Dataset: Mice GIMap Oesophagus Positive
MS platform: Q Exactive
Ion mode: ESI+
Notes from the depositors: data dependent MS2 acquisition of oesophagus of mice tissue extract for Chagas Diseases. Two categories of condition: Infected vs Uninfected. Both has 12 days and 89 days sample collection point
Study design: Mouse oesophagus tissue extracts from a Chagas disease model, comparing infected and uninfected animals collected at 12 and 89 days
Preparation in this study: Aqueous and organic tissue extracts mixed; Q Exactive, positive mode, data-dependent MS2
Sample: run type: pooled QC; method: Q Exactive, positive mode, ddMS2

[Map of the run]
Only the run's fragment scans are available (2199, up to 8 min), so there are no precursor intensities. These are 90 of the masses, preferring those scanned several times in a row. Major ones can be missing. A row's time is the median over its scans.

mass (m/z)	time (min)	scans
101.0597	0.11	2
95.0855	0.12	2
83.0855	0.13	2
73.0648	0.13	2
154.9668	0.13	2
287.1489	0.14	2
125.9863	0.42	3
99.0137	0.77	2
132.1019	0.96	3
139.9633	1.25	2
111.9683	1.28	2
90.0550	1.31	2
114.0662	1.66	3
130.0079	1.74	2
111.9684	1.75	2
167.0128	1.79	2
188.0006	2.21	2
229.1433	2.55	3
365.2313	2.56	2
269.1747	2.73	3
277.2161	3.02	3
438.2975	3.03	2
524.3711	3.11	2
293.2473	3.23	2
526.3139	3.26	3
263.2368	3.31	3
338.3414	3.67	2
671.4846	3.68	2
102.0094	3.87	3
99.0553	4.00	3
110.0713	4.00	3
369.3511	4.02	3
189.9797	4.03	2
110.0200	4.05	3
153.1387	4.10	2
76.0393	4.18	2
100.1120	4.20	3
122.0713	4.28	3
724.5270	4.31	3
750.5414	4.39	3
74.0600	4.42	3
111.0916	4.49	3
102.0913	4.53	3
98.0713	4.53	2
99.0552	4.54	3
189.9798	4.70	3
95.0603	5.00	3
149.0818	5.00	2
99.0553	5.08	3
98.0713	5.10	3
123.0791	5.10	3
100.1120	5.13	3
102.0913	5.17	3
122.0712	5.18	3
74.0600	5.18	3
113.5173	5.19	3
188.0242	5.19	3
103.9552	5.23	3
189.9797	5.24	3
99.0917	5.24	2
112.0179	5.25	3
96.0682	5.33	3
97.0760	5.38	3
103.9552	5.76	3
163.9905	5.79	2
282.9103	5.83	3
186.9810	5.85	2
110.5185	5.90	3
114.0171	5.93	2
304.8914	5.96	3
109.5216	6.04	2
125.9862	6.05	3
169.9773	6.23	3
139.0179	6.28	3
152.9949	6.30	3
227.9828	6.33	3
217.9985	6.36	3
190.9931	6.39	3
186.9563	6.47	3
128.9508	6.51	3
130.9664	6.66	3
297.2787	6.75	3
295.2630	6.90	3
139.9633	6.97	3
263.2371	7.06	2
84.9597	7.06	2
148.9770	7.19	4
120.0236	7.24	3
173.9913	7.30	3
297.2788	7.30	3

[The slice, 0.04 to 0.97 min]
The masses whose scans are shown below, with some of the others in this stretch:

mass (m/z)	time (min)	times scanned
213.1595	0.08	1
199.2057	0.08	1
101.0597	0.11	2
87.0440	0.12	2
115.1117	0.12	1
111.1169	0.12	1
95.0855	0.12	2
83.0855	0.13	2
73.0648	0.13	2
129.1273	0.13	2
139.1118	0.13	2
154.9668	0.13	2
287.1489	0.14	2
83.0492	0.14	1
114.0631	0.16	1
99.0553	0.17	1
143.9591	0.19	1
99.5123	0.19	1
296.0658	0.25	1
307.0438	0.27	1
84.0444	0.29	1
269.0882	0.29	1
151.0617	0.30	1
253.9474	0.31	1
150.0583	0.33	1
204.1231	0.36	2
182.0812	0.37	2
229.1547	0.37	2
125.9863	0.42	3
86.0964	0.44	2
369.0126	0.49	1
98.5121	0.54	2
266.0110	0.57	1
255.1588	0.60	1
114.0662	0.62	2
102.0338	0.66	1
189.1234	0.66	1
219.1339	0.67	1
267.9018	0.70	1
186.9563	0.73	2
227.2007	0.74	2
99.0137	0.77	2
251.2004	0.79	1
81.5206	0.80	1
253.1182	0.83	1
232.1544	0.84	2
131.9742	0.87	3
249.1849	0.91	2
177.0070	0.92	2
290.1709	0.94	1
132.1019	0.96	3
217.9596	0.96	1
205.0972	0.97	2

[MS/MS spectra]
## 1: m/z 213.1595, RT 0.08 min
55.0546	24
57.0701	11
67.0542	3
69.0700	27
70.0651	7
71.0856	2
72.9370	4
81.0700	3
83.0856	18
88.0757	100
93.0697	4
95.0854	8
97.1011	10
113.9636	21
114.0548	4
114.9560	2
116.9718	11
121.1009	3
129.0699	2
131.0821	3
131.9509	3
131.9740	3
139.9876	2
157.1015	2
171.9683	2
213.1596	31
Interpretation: Ion C11H21N2O2+, likely [M+H]+ of C11H20N2O2; structure open. (p = 0.95).
Peak formulas, by exact mass: 55.0546: C4H7+; 57.0701: C4H9+; 69.0700: C5H9+; 70.0651: C4H8N+; 83.0856: C6H11+; 88.0757: C4H10NO+; 95.0854: C7H11+; 97.1011: C7H13+; 213.1596: precursor
Structure candidates for C11H20N2O2 [M+H]+, most likely first: N-cyclohexylmorpholine-4-carboxamide, O=C(NC1CCCCC1)N1CCOCC1, p=20%; N-cyclohexyloxazinane-2-carboxamide, O=C(NC1CCCCC1)N1CCCCO1, p=6%; N-cyclohexyl-3-(hydroxymethyl)azetidine-1-carboxamide, O=C(NC1CCCCC1)N1CC(CO)C1, p=4%; other, p=70%

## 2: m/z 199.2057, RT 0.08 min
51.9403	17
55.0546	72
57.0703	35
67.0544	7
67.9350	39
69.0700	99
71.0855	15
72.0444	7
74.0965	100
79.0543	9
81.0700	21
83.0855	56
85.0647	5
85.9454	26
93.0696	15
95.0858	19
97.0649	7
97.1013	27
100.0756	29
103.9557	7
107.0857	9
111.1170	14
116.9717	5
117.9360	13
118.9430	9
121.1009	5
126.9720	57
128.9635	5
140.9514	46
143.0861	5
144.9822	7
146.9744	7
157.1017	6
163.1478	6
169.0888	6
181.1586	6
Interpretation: Ion C13H27O+, likely [M+H]+ of C13H26O; structure open. (p = 0.93).
Peak formulas, by exact mass: 55.0546: C4H7+; 57.0703: C4H9+; 67.0544: C5H7+; 69.0700: C5H9+; 71.0855: C5H11+; 81.0700: C6H9+; 83.0855: C6H11+; 85.0647: C5H9O+; 95.0858: C7H11+; 97.1013: C7H13+; 111.1170: C8H15+ loss of C5H12O

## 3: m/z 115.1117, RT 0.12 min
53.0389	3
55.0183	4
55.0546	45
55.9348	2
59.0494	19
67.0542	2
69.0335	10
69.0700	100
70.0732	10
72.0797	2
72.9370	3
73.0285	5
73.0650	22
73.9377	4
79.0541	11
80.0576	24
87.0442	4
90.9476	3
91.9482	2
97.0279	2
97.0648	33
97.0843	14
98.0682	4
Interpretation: Ion C7H15O+, likely [M+H]+ of C7H14O; structure open. (p = 0.91).
Peak formulas, by exact mass: 55.0546: C4H7+ loss of C3H8O; 59.0494: C3H7O+ loss of C4H8; 69.0700: C5H9+ loss of C2H6O; 73.0650: C4H9O+ loss of C3H6

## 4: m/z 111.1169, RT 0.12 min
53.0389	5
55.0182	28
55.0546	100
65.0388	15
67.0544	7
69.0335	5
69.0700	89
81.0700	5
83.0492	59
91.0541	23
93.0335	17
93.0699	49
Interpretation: Composition C8H15+; not identified further.

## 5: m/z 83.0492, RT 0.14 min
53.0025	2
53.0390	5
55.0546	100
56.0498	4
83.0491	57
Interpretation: Composition C5H7O+; not identified further. (p = 1.00).
Peak formulas, by exact mass: 53.0390: C4H5+ loss of CH2O; 55.0546: C4H7+ loss of CO; 83.0491: precursor

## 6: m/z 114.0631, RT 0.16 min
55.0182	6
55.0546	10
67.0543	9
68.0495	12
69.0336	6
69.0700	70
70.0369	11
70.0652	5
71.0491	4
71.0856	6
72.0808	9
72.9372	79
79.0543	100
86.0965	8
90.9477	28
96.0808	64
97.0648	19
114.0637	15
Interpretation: Composition C6H9O2+; not identified further. The selected precursor is its M+1 isotope peak.

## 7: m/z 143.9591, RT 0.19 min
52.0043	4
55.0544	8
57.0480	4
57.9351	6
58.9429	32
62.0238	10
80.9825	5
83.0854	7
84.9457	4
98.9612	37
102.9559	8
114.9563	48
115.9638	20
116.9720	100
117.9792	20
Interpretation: Reads as inorganic or metal-containing ion. (p = 0.80)

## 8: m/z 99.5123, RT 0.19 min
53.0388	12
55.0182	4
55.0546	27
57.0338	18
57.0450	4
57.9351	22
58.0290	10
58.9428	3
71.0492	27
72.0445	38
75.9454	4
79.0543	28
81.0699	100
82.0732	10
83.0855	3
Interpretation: Unknown.

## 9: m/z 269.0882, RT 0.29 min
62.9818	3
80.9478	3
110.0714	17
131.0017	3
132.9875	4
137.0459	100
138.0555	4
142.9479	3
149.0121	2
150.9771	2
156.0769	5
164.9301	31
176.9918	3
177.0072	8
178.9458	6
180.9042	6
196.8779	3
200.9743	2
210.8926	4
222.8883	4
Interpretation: [M+H]+ of C10H12N4O5, probably Inosine, O=c1nc[nH]c2c1ncn2C1OC(CO)C(O)C1O. This ion alone may not settle the call. (p = 0.82).
Peak formulas, by exact mass: 110.0714: C5H8N3+; 137.0459: C5H5N4O+ (*n1cnc2c(=O)nc[nH]c21); 156.0769: C6H10N3O2+

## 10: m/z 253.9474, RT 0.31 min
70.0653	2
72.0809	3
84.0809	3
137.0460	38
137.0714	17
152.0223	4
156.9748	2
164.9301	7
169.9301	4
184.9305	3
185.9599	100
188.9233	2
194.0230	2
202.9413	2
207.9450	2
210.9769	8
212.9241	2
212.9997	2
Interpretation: No annotation.

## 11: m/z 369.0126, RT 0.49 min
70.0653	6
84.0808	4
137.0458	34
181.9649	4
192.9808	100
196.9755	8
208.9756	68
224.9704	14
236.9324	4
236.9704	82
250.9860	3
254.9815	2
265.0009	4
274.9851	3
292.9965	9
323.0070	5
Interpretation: Reads as inorganic or metal-containing ion. (p = 0.80)

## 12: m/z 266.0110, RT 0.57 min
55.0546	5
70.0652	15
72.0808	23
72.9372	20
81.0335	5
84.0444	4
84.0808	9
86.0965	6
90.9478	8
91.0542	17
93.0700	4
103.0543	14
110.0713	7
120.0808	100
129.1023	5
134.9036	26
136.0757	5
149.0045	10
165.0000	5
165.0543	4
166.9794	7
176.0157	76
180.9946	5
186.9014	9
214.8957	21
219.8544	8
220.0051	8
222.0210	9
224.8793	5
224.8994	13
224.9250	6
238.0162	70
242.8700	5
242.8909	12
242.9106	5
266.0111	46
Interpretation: Mass differences fit CO to 238.0162. Low-mass fragments fit 103.0543 C8H7+, 91.0542 C7H7+, 81.0335 C5H5O+. Commonly read as 91.0542 (benzyl or tropylium), though other structures fit.

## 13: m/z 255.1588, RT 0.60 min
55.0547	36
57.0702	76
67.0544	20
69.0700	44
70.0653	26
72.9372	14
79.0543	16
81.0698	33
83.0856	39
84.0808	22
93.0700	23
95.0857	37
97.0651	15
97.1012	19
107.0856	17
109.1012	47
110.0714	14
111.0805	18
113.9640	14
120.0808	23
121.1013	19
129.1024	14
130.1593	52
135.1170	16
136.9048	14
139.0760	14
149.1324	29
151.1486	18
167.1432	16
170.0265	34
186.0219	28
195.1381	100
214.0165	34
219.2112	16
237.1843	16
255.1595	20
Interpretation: Mass differences fit C2H4O2 to 195.1381, C6H10O4 to 109.1012. Low-mass fragments fit 167.1432 C11H19O+, 151.1486 C11H19+, 149.1324 C11H17+, 135.1170 C10H15+, 121.1013 C9H13+, 120.0808 C8H10N+, 111.0805 C7H11O+, 110.0714 C5H8N3+, 109.1012 C8H13+, 107.0856 C8H11+, 97.1012 C7H13+, 97.0651 C6H9O+, 95.0857 C7H11+, 93.0700 C7H9+, 84.0808 C5H10N+, 83.0856 C6H11+, 81.0698 C6H9+, 79.0543 C6H7+, 70.0653 C4H8N+, 69.0700 C5H9+, 67.0544 C5H7+, 57.0702 C4H9+, 55.0547 C4H7+. Commonly read as 120.0808 (phenylalanine immonium), 84.0808 (lysine or pipecolate immonium), 70.0653 (proline immonium), though other structures fit.

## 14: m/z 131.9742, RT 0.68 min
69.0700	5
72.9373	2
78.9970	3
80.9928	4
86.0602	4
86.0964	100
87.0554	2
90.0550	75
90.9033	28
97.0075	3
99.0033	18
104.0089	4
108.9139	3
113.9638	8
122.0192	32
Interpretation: Unknown.

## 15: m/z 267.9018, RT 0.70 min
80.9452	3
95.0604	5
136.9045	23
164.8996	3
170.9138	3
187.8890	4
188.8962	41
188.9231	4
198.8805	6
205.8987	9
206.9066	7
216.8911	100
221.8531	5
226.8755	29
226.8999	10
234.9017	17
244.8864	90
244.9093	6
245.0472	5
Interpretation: Reads as inorganic or metal-containing ion. (p = 0.80)

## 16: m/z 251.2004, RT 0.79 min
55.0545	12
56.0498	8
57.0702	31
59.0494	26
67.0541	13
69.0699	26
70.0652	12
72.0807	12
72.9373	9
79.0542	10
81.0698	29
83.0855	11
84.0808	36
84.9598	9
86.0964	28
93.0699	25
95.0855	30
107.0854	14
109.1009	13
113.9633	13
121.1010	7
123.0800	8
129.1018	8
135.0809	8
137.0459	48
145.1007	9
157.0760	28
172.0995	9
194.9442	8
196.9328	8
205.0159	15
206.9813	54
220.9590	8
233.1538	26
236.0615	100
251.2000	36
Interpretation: Low-mass fragments fit 135.0809 C9H11O+, 121.1010 C9H13+, 109.1009 C8H13+, 107.0854 C8H11+, 95.0855 C7H11+, 93.0699 C7H9+, 86.0964 C5H12N+, 83.0855 C6H11+, 81.0698 C6H9+, 79.0542 C6H7+, 72.0807 C4H10N+, 69.0699 C5H9+, 67.0541 C5H7+, 59.0494 C3H7O+, 57.0702 C4H9+, 55.0545 C4H7+. Commonly read as 86.0964 (leucine or isoleucine immonium), though other structures fit.

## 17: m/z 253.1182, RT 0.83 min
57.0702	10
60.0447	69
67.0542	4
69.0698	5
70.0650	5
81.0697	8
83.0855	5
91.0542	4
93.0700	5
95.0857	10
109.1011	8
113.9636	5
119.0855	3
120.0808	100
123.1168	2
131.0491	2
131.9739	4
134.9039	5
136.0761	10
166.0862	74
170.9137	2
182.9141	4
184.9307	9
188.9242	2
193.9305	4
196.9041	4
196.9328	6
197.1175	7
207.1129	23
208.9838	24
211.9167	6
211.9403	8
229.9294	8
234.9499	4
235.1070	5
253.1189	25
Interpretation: Likely Ser-phe, NC(CO)C(=O)NC(Cc1ccccc1)C(=O)O or a close isomer (C12H16N2O4, [M+H]+). (p = 0.88).
Peak formulas, by exact mass: 57.0702: C4H9+; 60.0447: C2H6NO+; 67.0542: C5H7+; 69.0698: C5H9+; 70.0650: C4H8N+; 81.0697: C6H9+; 83.0855: C6H11+; 91.0542: C7H7+; 93.0700: C7H9+; 95.0857: C7H11+; 109.1011: C8H13+; 120.0808: C8H10N+; 136.0761: C8H10NO+; 166.0862: C9H12NO2+ loss of C3H5NO2; 197.1175: C11H17O3+ loss of CN2O; 207.1129: C11H15N2O2+ loss of CH2O2; 235.1070: C12H15N2O3+ loss of H2O; 253.1189: precursor

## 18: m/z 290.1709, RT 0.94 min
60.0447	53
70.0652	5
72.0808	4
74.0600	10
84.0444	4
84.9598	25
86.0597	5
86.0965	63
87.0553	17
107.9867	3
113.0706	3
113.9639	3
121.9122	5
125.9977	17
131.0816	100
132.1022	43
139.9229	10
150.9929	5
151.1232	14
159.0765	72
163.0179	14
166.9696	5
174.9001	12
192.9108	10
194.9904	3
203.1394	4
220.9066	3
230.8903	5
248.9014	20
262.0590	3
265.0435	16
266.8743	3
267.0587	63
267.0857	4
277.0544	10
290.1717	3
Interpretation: Ion C12H24N3O5+, likely [M+H]+ of C12H23N3O5; structure open. (p = 0.81).
Peak formulas, by exact mass: 60.0447: C2H6NO+; 70.0652: C4H8N+; 74.0600: C3H8NO+; 86.0597: C4H8NO+; 86.0965: C5H12N+; 87.0553: C3H7N2O+; 131.0816: C5H11N2O2+; 132.1022: C6H14NO2+; 151.1232: C9H15N2+; 159.0765: C6H11N2O3+; 203.1394: C9H19N2O3+ loss of C3H5NO2; 290.1717: precursor
Structure candidates for C12H23N3O5 [M+H]+, most likely first: Ser-Ala-Leu, CC(C)CC(NC(=O)C(C)NC(=O)C(N)CO)C(=O)O, p=23%; Thr-Gly-Leu, CC(C)CC(NC(=O)CNC(=O)C(N)C(C)O)C(=O)O, p=5%; Ala-Ser-Ile, CCC(C)C(NC(=O)C(CO)NC(=O)C(C)N)C(=O)O, p=5%; Ser-Ala-Ile, CCC(C)C(NC(=O)C(C)NC(=O)C(N)CO)C(=O)O, p=4%; other, p=63%

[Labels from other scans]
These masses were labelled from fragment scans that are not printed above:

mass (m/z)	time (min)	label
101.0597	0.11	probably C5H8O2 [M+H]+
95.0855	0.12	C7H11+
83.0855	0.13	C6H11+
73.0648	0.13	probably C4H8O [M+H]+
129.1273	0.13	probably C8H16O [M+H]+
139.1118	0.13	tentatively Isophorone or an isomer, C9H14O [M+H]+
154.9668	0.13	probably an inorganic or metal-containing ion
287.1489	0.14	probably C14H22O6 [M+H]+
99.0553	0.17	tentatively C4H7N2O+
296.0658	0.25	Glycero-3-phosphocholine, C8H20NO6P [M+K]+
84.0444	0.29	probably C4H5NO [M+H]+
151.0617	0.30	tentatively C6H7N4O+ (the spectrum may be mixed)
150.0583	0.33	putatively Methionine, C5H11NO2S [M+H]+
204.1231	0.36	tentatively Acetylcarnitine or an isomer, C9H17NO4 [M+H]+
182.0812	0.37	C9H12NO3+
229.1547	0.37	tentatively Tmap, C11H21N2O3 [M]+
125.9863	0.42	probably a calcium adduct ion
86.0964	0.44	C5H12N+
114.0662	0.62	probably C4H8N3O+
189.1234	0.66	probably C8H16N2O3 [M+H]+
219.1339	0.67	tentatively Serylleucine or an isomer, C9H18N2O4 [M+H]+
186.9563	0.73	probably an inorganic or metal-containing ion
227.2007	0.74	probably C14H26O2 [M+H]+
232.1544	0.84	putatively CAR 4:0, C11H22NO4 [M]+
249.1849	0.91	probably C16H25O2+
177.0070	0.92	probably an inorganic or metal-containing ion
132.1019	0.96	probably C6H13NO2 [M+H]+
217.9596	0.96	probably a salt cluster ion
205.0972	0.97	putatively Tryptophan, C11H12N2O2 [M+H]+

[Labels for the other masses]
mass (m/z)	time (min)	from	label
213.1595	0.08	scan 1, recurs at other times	probably C11H20N2O2 [M+H]+ (perhaps background, or a peak's tail)
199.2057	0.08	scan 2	probably C13H26O [M+H]+
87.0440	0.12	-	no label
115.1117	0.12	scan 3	probably C7H14O [M+H]+
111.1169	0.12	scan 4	probably C8H15+
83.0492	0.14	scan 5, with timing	probably [M+H-H2O]+ of the molecule that gives 101.0597 (C5H8O2)
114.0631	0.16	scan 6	perhaps an isotope peak of C6H9O2+
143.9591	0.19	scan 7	probably an inorganic or metal-containing ion
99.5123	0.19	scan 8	no label
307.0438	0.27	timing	probably [M+K]+ of the molecule that gives 269.0882 (likely Inosine)
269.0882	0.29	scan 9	likely Inosine, C10H12N4O5 [M+H]+
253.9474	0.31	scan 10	no label
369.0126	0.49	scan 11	probably an inorganic or metal-containing ion
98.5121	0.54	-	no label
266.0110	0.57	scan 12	no label
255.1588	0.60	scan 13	no label
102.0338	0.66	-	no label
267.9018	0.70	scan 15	probably an inorganic or metal-containing ion
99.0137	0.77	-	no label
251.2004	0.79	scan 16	no label
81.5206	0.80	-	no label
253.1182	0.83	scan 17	likely Ser-phe or an isomer, C12H16N2O4 [M+H]+
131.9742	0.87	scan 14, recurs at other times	no label (perhaps background, or a peak's tail)
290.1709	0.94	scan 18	probably C12H23N3O5 [M+H]+

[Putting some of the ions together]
- At 0.11 min, 2 masses probably come from one molecule, C5H8O2: 101.0597 [M+H]+ and 83.0492 [M+H-H2O]+.
- At 0.29 min, 2 masses probably come from one molecule, likely Inosine (C10H12N4O5): 269.0882 [M+H]+ and 307.0438 [M+K]+.